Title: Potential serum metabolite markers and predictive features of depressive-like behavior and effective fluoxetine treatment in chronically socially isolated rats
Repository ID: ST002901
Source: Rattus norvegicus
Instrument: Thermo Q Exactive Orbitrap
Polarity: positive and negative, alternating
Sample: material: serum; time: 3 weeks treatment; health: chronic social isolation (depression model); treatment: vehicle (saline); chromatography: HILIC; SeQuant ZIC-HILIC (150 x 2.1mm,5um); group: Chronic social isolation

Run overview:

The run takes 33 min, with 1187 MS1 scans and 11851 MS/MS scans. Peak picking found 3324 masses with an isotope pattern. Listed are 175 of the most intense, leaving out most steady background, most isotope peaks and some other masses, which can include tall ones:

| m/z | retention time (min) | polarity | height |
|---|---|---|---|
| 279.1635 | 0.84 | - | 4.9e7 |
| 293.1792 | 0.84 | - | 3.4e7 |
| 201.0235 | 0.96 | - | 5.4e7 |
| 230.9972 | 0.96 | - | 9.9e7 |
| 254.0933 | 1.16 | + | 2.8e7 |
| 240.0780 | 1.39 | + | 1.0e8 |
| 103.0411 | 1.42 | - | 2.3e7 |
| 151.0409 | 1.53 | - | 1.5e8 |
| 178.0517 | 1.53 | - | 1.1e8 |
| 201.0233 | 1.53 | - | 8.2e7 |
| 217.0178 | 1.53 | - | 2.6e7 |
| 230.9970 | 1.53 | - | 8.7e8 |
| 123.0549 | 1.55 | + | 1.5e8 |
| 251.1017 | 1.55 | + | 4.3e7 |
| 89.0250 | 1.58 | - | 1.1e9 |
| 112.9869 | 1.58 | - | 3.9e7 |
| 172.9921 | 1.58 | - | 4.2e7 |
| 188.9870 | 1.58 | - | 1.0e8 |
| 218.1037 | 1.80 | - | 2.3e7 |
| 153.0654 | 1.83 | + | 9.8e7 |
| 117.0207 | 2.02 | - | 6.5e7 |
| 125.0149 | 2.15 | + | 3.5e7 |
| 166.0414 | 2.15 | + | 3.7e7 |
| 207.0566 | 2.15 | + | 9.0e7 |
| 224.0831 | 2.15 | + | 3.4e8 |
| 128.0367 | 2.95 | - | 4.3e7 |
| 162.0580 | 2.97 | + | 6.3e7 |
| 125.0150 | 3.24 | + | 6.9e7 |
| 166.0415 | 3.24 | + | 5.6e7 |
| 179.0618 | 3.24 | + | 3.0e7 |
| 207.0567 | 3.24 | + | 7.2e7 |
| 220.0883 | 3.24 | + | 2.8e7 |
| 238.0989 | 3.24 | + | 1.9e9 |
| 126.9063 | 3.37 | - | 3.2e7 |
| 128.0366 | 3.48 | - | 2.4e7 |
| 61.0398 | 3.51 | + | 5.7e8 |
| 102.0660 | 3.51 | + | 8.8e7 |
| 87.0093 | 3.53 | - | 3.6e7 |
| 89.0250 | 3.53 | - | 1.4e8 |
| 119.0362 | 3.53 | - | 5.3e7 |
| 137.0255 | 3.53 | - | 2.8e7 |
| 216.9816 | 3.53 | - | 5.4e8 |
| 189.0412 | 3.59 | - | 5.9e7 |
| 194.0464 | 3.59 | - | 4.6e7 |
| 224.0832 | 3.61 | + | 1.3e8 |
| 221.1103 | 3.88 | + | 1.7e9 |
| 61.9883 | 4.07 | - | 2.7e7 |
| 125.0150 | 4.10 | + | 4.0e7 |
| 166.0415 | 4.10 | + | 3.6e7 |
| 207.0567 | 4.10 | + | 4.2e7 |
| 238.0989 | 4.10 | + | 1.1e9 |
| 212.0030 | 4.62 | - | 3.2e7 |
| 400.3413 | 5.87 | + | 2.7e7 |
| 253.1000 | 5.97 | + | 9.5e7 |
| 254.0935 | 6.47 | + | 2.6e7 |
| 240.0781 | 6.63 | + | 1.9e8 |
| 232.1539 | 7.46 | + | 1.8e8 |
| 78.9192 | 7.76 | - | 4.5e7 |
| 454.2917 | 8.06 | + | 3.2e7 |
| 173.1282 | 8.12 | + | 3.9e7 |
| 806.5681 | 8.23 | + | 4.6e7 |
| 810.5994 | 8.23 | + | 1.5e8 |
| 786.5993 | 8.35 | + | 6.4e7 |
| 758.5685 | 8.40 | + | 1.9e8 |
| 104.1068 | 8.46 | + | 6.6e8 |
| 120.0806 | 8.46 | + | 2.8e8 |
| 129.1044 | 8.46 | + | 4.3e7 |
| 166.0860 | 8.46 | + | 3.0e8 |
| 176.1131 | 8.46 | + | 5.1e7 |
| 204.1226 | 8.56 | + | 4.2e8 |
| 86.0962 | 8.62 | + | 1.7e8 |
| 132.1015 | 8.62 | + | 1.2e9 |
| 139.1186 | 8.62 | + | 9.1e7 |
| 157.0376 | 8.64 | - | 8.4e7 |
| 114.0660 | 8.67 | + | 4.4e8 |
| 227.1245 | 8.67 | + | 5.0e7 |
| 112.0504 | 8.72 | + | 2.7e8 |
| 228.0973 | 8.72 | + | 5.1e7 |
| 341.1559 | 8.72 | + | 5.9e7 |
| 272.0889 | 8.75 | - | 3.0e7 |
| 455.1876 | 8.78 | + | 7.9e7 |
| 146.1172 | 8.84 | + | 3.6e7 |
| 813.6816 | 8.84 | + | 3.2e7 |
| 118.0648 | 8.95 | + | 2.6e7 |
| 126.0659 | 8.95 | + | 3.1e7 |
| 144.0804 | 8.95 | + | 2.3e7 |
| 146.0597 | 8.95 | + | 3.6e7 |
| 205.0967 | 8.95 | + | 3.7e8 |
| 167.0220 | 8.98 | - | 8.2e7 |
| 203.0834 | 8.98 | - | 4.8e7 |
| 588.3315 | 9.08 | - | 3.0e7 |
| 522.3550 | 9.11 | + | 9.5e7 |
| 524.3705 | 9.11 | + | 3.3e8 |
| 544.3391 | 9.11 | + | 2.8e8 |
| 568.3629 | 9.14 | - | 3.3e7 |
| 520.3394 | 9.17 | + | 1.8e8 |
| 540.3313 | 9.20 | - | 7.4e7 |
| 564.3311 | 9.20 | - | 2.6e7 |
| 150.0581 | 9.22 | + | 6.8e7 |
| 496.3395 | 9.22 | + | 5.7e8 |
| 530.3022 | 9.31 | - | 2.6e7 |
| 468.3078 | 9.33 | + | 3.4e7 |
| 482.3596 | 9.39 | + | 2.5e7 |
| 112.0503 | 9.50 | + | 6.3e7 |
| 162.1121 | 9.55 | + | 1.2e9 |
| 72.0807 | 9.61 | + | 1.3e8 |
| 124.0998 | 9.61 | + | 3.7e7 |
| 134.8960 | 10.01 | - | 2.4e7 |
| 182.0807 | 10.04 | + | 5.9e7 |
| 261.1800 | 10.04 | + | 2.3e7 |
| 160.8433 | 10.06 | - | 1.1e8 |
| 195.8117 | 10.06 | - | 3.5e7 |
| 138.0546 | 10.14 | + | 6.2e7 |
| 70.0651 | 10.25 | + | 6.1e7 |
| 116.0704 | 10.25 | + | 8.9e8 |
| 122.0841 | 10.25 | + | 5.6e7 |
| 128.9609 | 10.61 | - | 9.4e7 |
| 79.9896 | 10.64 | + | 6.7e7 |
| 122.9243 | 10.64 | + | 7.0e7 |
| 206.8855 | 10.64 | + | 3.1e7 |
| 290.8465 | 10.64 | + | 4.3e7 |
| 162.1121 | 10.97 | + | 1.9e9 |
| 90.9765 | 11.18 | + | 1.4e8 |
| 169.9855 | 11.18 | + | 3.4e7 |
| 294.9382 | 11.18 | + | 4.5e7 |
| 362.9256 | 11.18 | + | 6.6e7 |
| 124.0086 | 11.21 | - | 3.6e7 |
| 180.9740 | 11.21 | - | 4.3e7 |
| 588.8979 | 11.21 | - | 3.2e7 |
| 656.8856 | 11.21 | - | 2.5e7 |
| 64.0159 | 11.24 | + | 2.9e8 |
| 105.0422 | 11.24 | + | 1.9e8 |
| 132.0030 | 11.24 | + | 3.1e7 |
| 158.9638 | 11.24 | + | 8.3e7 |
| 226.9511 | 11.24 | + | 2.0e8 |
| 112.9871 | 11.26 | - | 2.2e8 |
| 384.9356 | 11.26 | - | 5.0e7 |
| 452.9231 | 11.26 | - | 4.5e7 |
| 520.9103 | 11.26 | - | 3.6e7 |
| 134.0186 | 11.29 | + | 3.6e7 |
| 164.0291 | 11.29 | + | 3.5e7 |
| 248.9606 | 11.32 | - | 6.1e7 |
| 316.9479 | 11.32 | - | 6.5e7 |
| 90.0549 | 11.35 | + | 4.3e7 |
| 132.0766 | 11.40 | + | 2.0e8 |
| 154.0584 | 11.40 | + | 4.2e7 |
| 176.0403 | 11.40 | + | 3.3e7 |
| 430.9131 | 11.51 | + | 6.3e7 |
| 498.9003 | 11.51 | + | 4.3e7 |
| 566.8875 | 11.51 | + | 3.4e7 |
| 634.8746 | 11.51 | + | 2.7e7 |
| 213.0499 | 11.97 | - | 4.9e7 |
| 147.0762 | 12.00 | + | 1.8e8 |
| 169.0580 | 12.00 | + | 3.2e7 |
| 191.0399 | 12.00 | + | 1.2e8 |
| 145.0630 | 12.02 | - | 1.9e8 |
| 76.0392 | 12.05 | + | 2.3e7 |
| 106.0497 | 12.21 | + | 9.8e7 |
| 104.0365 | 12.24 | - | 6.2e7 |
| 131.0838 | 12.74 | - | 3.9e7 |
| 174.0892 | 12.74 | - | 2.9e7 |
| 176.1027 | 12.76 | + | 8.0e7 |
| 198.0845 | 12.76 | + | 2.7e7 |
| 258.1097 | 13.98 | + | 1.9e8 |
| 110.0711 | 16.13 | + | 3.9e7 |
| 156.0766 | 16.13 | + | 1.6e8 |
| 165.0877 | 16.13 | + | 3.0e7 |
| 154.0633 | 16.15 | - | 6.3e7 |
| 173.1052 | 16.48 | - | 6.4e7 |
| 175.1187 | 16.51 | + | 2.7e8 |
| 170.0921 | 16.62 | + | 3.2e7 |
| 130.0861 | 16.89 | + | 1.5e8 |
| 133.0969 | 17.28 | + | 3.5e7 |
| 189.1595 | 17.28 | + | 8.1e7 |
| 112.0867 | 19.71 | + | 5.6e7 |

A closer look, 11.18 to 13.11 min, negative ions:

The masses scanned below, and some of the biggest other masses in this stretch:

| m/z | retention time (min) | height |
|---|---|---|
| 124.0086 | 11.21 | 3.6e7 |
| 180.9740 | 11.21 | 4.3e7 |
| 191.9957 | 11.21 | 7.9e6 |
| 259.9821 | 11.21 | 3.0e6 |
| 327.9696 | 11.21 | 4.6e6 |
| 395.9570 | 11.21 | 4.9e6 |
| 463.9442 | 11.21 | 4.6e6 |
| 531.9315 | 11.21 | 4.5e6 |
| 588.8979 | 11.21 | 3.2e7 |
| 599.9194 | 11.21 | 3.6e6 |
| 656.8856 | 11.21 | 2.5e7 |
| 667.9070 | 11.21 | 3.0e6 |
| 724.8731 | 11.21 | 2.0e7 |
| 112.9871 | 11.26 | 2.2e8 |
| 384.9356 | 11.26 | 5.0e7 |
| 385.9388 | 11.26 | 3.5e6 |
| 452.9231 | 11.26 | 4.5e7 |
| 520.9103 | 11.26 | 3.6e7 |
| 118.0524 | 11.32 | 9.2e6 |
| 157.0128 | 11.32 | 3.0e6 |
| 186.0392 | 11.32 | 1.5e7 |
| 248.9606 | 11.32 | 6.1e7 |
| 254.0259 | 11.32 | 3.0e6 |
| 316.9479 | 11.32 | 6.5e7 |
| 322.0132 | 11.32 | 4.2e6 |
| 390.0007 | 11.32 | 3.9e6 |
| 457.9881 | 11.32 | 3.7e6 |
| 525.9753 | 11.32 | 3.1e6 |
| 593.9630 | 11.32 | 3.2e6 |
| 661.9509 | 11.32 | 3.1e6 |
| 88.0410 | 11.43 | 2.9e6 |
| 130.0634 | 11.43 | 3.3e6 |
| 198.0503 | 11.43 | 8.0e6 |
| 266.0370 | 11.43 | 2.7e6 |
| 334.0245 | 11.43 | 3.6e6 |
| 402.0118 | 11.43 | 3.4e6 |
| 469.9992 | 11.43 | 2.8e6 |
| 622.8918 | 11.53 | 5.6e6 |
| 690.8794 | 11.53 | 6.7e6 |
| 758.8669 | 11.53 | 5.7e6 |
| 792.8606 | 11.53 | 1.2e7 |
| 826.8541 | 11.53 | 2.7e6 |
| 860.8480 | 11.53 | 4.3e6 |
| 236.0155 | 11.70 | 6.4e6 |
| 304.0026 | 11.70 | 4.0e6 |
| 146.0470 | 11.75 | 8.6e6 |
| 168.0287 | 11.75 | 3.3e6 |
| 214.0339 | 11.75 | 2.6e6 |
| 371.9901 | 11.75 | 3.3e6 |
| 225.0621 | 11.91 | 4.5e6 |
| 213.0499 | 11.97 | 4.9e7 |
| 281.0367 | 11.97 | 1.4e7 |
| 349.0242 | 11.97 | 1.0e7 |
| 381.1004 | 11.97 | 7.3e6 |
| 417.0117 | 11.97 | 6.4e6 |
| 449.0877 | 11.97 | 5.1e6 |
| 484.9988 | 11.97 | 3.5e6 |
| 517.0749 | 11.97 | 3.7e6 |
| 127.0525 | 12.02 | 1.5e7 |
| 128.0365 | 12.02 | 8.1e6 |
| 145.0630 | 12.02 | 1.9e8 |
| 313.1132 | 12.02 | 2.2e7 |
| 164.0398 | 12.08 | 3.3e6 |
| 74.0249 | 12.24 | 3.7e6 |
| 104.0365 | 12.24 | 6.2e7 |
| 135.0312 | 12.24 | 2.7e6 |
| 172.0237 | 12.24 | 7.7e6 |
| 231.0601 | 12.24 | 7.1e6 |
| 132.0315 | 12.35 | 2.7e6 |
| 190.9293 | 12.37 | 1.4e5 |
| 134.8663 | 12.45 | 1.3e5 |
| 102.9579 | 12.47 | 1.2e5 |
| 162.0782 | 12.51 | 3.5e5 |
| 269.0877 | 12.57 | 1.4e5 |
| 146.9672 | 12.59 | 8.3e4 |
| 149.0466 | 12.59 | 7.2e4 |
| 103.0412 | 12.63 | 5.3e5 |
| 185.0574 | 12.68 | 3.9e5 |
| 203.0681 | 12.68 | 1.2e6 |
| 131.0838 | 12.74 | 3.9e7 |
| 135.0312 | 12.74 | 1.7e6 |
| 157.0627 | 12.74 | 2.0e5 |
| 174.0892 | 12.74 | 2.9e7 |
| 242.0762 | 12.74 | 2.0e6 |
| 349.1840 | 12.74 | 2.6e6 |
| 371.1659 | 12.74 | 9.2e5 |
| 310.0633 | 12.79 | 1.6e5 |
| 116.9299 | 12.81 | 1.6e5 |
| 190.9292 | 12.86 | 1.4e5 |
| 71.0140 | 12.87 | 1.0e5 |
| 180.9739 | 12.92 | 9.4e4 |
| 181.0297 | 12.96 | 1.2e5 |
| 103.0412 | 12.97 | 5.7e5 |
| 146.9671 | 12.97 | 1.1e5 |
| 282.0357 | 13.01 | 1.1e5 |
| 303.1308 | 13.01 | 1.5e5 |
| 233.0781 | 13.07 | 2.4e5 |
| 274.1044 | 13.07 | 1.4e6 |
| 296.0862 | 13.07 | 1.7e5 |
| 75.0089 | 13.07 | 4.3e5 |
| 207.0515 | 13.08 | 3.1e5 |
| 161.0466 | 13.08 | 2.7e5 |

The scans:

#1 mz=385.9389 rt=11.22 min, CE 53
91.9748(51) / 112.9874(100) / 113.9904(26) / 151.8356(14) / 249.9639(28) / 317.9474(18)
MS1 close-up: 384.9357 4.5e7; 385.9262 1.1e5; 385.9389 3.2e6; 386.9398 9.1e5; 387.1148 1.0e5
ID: Likely inorganic or metal-containing ion. Estimated probability 0.80.

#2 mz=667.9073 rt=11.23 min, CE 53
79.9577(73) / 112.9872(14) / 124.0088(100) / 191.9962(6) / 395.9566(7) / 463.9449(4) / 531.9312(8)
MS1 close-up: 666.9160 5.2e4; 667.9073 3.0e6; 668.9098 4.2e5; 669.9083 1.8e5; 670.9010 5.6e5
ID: Likely inorganic or metal-containing ion. Estimated probability 0.65.

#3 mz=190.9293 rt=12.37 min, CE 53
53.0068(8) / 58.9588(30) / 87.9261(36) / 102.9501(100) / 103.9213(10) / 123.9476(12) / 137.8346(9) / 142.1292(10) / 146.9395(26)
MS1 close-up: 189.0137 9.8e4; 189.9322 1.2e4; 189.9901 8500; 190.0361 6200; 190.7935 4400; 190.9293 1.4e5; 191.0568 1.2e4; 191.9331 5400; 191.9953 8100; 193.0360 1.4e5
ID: Likely inorganic or metal-containing ion. Estimated probability 0.80.

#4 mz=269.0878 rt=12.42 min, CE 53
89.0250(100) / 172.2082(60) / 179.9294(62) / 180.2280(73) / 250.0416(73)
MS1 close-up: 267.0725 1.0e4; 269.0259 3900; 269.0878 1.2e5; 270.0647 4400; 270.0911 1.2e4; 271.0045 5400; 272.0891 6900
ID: Tentative composition C9H17O9-. A better scan would help confirm this. Much of the strong signal is not assigned to this ion.

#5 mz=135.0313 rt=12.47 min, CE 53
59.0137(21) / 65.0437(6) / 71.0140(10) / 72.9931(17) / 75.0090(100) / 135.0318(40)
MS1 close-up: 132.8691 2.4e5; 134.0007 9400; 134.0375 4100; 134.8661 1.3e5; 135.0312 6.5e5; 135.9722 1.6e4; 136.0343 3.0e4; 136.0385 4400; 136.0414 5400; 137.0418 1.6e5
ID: No annotation.

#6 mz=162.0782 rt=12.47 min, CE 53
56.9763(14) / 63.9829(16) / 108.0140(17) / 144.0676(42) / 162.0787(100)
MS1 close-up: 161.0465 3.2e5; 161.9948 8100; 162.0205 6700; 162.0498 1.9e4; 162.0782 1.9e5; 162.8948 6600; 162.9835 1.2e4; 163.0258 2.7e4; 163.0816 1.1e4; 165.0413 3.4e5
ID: Tentative composition C7H8N5-.

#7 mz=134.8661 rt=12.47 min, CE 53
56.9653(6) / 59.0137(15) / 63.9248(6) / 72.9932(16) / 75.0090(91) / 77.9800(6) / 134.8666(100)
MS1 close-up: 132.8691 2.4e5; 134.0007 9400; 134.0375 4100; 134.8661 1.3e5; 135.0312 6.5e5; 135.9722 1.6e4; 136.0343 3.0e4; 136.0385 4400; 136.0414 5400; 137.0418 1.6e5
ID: No confident match or formula. The spectrum may be mixed.

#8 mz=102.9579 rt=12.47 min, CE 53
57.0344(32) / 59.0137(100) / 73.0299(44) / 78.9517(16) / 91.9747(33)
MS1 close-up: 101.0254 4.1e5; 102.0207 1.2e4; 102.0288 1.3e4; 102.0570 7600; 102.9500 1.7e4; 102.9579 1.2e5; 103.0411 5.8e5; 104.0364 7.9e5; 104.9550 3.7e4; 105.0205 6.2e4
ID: No confident match or formula. The spectrum may be mixed.

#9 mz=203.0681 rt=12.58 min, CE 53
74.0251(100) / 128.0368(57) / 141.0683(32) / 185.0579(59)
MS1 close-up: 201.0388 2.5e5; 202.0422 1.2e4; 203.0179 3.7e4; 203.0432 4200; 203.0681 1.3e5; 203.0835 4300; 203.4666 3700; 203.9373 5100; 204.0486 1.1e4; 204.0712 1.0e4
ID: Ion formula C7H11N2O5-; adduct and structure open. Estimated probability 0.92. Likely class: Carboxylic acids and derivatives.
Fragment ions:
  74.0251 C2H4NO2-
  141.0683 C6H9N2O2- loss of CH2O3
  185.0579 C7H9N2O4- loss of H2O

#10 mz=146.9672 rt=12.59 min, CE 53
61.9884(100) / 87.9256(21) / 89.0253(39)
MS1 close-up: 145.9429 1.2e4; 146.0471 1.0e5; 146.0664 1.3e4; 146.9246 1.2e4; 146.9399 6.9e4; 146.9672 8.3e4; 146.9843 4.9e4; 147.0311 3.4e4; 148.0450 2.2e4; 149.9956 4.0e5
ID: Likely inorganic or metal-containing ion. A better scan would help confirm this. Estimated probability 0.76. The spectrum may be mixed.

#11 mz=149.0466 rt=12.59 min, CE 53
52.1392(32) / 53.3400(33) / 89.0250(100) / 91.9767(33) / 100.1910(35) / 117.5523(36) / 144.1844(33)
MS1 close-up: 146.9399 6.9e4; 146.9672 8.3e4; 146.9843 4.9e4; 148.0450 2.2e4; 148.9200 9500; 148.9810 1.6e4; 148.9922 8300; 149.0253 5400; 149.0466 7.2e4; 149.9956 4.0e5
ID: Tentative composition C6H5N4O-. Much of the strong signal is not assigned to this ion.

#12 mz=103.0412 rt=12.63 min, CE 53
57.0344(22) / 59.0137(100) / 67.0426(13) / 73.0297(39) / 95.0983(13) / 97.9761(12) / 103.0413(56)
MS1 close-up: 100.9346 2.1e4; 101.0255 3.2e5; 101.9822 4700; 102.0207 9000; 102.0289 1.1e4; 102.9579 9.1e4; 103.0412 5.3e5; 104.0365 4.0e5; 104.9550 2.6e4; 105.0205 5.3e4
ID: No annotation.

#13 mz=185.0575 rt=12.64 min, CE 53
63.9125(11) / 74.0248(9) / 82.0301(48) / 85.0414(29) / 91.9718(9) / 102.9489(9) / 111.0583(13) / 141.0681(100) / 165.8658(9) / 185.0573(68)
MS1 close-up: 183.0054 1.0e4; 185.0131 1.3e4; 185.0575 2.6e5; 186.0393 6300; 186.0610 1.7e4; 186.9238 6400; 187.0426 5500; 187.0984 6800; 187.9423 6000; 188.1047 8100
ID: Comes out with scan 9, whose fragments include this mass, so it may be a piece formed before the scan. Without that clue: Likely formula C7H10N2O4 ([M-H]-, ion C7H9N2O4-). Estimated probability 0.86.
Fragment ions:
  74.0248 C2H4NO2-
  82.0301 C4H4NO-
  85.0414 C3H5N2O-
  141.0681 C6H9N2O2- loss of CO2
  185.0573 C7H9N2O4- (precursor)
Chance of each structure for C7H10N2O4 [M-H]-:
  aspartyl-alanyl-diketopiperazine, CC1NC(=O)C(CC(=O)O)NC1=O, p=0.07
  O=C(O)CCC1NC(=O)CNC1=O, p=0.03
  none of these, p=0.90

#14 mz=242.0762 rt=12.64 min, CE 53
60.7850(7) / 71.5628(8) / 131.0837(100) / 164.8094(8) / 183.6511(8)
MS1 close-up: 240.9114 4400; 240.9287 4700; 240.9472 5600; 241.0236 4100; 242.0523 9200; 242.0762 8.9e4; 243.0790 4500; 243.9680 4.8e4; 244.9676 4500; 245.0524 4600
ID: Tentative composition C7H13N3NaO5-. This ion alone may not settle the call. Estimated probability 0.60.
Fragment ions:
  131.0837 C5H11N2O2-

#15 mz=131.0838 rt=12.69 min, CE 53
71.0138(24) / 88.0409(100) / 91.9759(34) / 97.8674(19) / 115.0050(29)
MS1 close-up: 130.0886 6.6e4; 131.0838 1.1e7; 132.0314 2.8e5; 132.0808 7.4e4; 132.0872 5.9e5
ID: Unknown.

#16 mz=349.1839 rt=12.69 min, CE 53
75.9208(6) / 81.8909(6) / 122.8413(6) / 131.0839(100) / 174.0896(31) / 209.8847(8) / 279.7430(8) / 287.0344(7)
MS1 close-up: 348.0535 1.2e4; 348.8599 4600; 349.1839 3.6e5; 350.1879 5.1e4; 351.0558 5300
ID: Ion formula C12H25N6O6-; adduct and structure open. A better scan would help confirm this. Estimated probability 0.96.
Fragment ions:
  131.0839 C5H11N2O2-
  174.0896 C6H12N3O3-

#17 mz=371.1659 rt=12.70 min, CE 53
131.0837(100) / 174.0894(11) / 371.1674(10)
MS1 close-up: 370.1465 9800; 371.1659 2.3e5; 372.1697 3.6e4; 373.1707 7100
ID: Ion formula C12H24N6NaO6-; adduct and structure open. This ion alone may not settle the call. Estimated probability 0.92.
Fragment ions:
  174.0894 C6H12N3O3-
  371.1674 C12H24N6NaO6- (precursor)

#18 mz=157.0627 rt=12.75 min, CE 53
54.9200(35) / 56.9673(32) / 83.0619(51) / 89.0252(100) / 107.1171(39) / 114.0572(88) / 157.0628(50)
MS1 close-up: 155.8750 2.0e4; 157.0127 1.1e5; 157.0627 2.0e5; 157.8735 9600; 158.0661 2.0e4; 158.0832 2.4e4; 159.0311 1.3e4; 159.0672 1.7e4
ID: Tentative composition C6H9N2O3-. Estimated probability 0.81.
Fragment ions:
  83.0619 C4H7N2- loss of C2H2O3
  89.0252 C3H5O3- loss of C3H4N2
  114.0572 C5H8NO2- loss of HNCO
  157.0628 C6H9N2O3- (precursor)

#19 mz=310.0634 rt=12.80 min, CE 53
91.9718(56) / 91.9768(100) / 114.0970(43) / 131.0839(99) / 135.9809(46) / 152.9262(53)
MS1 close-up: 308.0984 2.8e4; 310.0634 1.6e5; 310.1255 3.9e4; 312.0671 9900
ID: Likely inorganic or metal-containing ion. Estimated probability 0.65.

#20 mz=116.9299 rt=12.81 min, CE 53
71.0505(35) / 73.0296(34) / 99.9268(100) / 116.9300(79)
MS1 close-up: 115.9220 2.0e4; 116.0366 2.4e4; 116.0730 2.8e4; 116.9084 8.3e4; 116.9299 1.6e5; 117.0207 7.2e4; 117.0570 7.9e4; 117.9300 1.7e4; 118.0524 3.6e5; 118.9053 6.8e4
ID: Likely inorganic or metal-containing ion. A better scan would help confirm this. Estimated probability 0.78. The spectrum may be mixed.

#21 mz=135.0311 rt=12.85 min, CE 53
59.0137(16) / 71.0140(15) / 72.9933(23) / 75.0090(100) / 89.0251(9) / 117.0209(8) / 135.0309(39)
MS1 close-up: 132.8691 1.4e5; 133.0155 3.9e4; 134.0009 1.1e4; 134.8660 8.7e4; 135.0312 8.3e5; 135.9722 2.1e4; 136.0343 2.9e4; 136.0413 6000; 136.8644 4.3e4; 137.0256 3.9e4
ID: Unknown.

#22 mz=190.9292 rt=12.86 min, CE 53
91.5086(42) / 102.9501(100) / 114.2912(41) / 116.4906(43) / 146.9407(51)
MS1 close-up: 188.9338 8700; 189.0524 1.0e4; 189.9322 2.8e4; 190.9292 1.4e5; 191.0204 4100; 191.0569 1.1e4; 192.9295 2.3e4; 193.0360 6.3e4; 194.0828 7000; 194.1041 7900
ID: Likely inorganic or metal-containing ion. A better scan would help confirm this. Estimated probability 0.78.

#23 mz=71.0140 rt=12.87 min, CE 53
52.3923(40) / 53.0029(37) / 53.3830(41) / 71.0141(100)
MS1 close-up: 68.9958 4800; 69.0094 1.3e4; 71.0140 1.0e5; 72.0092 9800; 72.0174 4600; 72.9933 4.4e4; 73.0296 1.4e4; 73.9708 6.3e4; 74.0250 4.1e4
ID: Tentative composition C3H3O2-. This ion alone may not settle the call.

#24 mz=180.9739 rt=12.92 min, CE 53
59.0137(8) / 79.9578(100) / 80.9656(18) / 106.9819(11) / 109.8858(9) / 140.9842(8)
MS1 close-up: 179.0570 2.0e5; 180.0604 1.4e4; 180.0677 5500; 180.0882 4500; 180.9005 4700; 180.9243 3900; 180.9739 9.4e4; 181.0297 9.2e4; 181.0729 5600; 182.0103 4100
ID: Likely inorganic or metal-containing ion. Estimated probability 0.65. The spectrum may be mixed.

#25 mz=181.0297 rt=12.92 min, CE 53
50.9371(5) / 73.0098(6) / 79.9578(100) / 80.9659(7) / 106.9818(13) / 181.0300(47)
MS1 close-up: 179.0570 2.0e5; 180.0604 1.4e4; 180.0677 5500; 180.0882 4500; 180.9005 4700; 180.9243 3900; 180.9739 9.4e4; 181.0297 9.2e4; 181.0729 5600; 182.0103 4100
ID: Tentatively NC(=O)CNCCS(=O)(=O)O or a related isomer (C4H10N2O4S, [M-H]-). Estimated probability 0.61. The spectrum may be mixed.
Fragment ions:
  80.9659 HO3S-
  106.9818 C2H3O3S- loss of C2H6N2O
  181.0300 C4H9N2O4S- (precursor)
Chance of each structure for C4H10N2O4S [M-H]-:
  NC(=O)CNCCS(=O)(=O)O, p=0.41
  2-[(2-aminoacetyl)amino]ethanesulfonic acid, NCC(=O)NCCS(=O)(=O)O, p=0.04
  none of these, p=0.55

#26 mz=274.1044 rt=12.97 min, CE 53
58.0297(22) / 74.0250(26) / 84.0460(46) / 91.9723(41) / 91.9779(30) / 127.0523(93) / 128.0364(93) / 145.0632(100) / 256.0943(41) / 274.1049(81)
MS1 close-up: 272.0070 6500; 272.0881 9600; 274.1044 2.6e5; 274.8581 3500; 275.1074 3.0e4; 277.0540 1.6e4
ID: Ion formula C10H16N3O6-; adduct and structure open. Estimated probability 1.00. Likely class: Carboxylic acids and derivatives.
Fragment ions:
  58.0297 C2H4NO-
  74.0250 C2H4NO2-
  84.0460 C4H6NO-
  127.0523 C5H7N2O2-
  128.0364 C5H6NO3-
  145.0632 C5H9N2O3-
  256.0943 C10H14N3O5- loss of H2O
  274.1049 C10H16N3O6- (precursor)

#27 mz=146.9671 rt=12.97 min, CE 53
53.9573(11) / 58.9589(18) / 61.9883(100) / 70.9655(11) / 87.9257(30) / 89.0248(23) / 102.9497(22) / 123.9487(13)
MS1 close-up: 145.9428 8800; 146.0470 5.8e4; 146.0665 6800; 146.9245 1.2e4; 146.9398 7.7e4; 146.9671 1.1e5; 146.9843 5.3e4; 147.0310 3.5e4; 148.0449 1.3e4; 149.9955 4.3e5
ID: Likely inorganic or metal-containing ion. A better scan would help confirm this. Estimated probability 0.78. The spectrum may be mixed.

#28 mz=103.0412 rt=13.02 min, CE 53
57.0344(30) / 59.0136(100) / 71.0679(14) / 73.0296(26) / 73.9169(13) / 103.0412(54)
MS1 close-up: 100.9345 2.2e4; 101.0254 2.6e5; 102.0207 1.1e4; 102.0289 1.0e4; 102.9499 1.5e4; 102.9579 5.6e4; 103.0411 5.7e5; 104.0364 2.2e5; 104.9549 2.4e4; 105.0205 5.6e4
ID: Unknown.

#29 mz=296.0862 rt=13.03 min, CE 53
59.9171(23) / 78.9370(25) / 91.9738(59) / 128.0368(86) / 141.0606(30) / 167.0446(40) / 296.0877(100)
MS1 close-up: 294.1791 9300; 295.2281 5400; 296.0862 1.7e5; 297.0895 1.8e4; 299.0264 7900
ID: Tentative composition C10H15N3NaO6-. This ion alone may not settle the call.

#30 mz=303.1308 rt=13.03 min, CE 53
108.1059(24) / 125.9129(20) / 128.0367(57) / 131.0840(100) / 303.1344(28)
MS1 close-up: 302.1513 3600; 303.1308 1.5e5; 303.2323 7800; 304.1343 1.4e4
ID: Likely formula C11H20N4O6 ([M-H]-, ion C11H19N4O6-). A better scan would help confirm this. Estimated probability 0.75.
Fragment ions:
  128.0367 C5H6NO3-
  131.0840 C5H11N2O2-
  303.1344 C11H19N4O6- (precursor)
Chance of each structure for C11H20N4O6 [M-H]-:
  gamma-glutamylcitrulline, NC(=O)NCCCC(NC(=O)CCC(N)C(=O)O)C(=O)O, p=0.34
  nopaline, N=C(NCCCC(N)C(=O)O)NC(CCC(=O)O)C(=O)O, p=0.06
  none of these, p=0.60

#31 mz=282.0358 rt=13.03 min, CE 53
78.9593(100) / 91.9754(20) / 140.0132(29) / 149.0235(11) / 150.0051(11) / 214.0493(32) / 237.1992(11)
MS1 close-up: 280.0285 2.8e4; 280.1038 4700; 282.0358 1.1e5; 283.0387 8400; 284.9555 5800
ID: Tentatively glycerol-3-phosphoethanolamine, NCCOP(=O)(O)OCC(O)CO (C5H14NO6P, [M-H+HCOONa]-). This ion alone may not settle the call. Estimated probability 0.54.
Fragment ions:
  78.9593 O3P-
  140.0132 C2H7NO4P-
  214.0493 C5H13NO6P- loss of CHNaO2

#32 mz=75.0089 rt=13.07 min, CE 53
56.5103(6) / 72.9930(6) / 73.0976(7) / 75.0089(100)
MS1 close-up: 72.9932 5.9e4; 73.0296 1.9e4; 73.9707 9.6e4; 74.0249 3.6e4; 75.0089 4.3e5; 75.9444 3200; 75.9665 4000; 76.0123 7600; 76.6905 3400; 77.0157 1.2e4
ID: Likely formula C2H4O3 ([M-H]-, ion C2H3O3-).

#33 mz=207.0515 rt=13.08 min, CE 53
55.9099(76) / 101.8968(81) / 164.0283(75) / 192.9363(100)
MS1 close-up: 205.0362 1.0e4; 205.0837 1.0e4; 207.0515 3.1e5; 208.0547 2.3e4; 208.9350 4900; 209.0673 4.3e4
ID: Tentative composition C7H11O7-. A better scan would help confirm this. Much of the strong signal is not assigned to this ion.

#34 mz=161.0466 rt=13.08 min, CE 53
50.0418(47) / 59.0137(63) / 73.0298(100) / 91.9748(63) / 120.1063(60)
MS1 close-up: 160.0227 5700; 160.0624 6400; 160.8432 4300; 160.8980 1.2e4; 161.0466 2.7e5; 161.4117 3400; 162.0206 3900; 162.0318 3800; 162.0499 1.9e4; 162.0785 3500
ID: Tentative composition C7H5N4O-. This ion alone may not settle the call. Much of the strong signal is not assigned to this ion.

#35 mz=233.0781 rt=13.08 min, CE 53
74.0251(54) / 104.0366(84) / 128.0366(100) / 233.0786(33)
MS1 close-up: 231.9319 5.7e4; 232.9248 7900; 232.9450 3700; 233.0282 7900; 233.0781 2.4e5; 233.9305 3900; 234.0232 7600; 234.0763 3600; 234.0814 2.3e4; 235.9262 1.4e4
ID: Ion formula C8H13N2O6-; adduct and structure open. Estimated probability 0.99. Likely class: Carboxylic acids and derivatives.
Fragment ions:
  74.0251 C2H4NO2-
  104.0366 C3H6NO3-
  128.0366 C5H6NO3-
  233.0786 C8H13N2O6- (precursor)

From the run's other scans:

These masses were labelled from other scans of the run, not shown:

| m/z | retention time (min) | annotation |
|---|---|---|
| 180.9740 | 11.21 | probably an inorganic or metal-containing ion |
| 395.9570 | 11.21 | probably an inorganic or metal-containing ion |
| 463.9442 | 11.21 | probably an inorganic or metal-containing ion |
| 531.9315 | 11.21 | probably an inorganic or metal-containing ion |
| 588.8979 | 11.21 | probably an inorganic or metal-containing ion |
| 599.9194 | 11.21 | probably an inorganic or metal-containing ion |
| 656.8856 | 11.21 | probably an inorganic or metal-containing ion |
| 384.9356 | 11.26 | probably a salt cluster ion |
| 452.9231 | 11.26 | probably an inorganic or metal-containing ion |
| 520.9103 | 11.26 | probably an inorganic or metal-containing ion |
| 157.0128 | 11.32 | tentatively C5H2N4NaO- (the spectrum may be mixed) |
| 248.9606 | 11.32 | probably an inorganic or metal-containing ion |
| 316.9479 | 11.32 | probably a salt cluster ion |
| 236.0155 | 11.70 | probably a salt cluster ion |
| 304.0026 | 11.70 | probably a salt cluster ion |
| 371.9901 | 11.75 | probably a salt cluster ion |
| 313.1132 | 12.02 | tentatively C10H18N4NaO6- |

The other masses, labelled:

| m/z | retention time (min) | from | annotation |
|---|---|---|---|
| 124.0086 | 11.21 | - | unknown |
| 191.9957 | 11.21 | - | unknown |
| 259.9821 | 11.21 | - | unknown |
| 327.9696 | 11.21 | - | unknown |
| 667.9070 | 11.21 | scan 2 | probably an inorganic or metal-containing ion |
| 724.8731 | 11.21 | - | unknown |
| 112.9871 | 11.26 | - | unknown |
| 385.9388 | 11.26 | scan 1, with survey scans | probably an isotope peak of 384.9356 |
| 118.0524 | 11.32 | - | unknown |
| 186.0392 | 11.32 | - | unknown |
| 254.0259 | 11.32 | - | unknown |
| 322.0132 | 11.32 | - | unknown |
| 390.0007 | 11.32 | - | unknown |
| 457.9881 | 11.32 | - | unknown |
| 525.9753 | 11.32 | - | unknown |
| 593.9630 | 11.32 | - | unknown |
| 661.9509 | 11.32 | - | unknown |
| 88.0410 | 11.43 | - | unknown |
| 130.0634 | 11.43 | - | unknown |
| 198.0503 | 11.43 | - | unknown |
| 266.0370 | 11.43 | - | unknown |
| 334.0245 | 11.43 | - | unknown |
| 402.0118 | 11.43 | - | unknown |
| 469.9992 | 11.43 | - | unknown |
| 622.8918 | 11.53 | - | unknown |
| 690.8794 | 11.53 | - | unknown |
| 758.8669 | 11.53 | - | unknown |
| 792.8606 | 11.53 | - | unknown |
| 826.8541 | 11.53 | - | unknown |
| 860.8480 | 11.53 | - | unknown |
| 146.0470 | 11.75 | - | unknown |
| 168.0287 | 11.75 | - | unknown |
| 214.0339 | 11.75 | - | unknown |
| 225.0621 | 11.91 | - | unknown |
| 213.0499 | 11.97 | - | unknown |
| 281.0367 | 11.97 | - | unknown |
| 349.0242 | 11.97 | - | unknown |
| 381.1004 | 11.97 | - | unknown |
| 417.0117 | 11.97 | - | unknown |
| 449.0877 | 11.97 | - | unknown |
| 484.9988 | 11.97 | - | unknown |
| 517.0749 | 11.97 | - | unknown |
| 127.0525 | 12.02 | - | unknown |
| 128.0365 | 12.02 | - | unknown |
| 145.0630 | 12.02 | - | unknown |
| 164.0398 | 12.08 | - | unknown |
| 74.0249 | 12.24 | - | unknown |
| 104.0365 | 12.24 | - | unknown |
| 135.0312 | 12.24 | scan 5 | unknown |
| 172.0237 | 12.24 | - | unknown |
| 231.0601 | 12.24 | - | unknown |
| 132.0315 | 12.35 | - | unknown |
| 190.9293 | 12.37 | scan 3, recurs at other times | probably an inorganic or metal-containing ion (perhaps background, or a peak's tail) |
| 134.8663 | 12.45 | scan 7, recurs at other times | unknown (perhaps background, or a peak's tail) |
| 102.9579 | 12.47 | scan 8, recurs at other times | unknown (perhaps background, or a peak's tail) |
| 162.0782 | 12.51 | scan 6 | tentatively C7H8N5- |
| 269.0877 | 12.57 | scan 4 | tentatively C9H17O9- (the spectrum may be mixed) |
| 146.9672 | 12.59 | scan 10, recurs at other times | probably an inorganic or metal-containing ion (perhaps background, or a peak's tail) |
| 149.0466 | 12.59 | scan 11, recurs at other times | tentatively C6H5N4O- (the spectrum may be mixed) (perhaps background, or a peak's tail) |
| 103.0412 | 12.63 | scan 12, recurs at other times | unknown (perhaps background, or a peak's tail) |
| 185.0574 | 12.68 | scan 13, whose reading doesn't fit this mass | unknown |
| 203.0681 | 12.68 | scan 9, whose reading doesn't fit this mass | unknown |
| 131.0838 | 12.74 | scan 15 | unknown |
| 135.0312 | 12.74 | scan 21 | unknown |
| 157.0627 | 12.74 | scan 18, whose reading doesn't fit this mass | unknown |
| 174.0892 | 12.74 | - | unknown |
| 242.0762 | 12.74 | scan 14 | tentatively C7H13N3NaO5- |
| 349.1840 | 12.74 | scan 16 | probably C12H25N6O6- |
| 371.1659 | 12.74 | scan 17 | probably C12H24N6NaO6- |
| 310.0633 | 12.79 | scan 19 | probably an inorganic or metal-containing ion |
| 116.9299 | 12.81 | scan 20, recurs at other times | probably an inorganic or metal-containing ion (perhaps background, or a peak's tail) |
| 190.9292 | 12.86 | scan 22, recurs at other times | probably an inorganic or metal-containing ion (perhaps background, or a peak's tail) |
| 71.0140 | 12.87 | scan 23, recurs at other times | tentatively C3H3O2- (perhaps background, or a peak's tail) |
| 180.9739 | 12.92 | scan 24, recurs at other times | probably an inorganic or metal-containing ion (perhaps background, or a peak's tail) |
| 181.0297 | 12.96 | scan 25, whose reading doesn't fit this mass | unknown |
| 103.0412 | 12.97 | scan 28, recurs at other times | unknown (perhaps background, or a peak's tail) |
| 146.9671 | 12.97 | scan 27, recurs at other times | probably an inorganic or metal-containing ion (perhaps background, or a peak's tail) |
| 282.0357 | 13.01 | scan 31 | tentatively glycerol-3-phosphoethanolamine, C5H14NO6P [M-H+HCOONa]- |
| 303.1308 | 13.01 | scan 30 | probably C11H20N4O6 [M-H]- |
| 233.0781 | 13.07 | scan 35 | C8H13N2O6- |
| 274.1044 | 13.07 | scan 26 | C10H16N3O6- |
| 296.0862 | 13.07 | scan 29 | tentatively C10H15N3NaO6- |
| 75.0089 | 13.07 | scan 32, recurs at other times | probably C2H4O3 [M-H]- (perhaps background, or a peak's tail) |
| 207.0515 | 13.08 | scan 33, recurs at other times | tentatively C7H11O7- (the spectrum may be mixed) (perhaps background, or a peak's tail) |
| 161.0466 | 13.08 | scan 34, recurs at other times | tentatively C7H5N4O- (the spectrum may be mixed) (perhaps background, or a peak's tail) |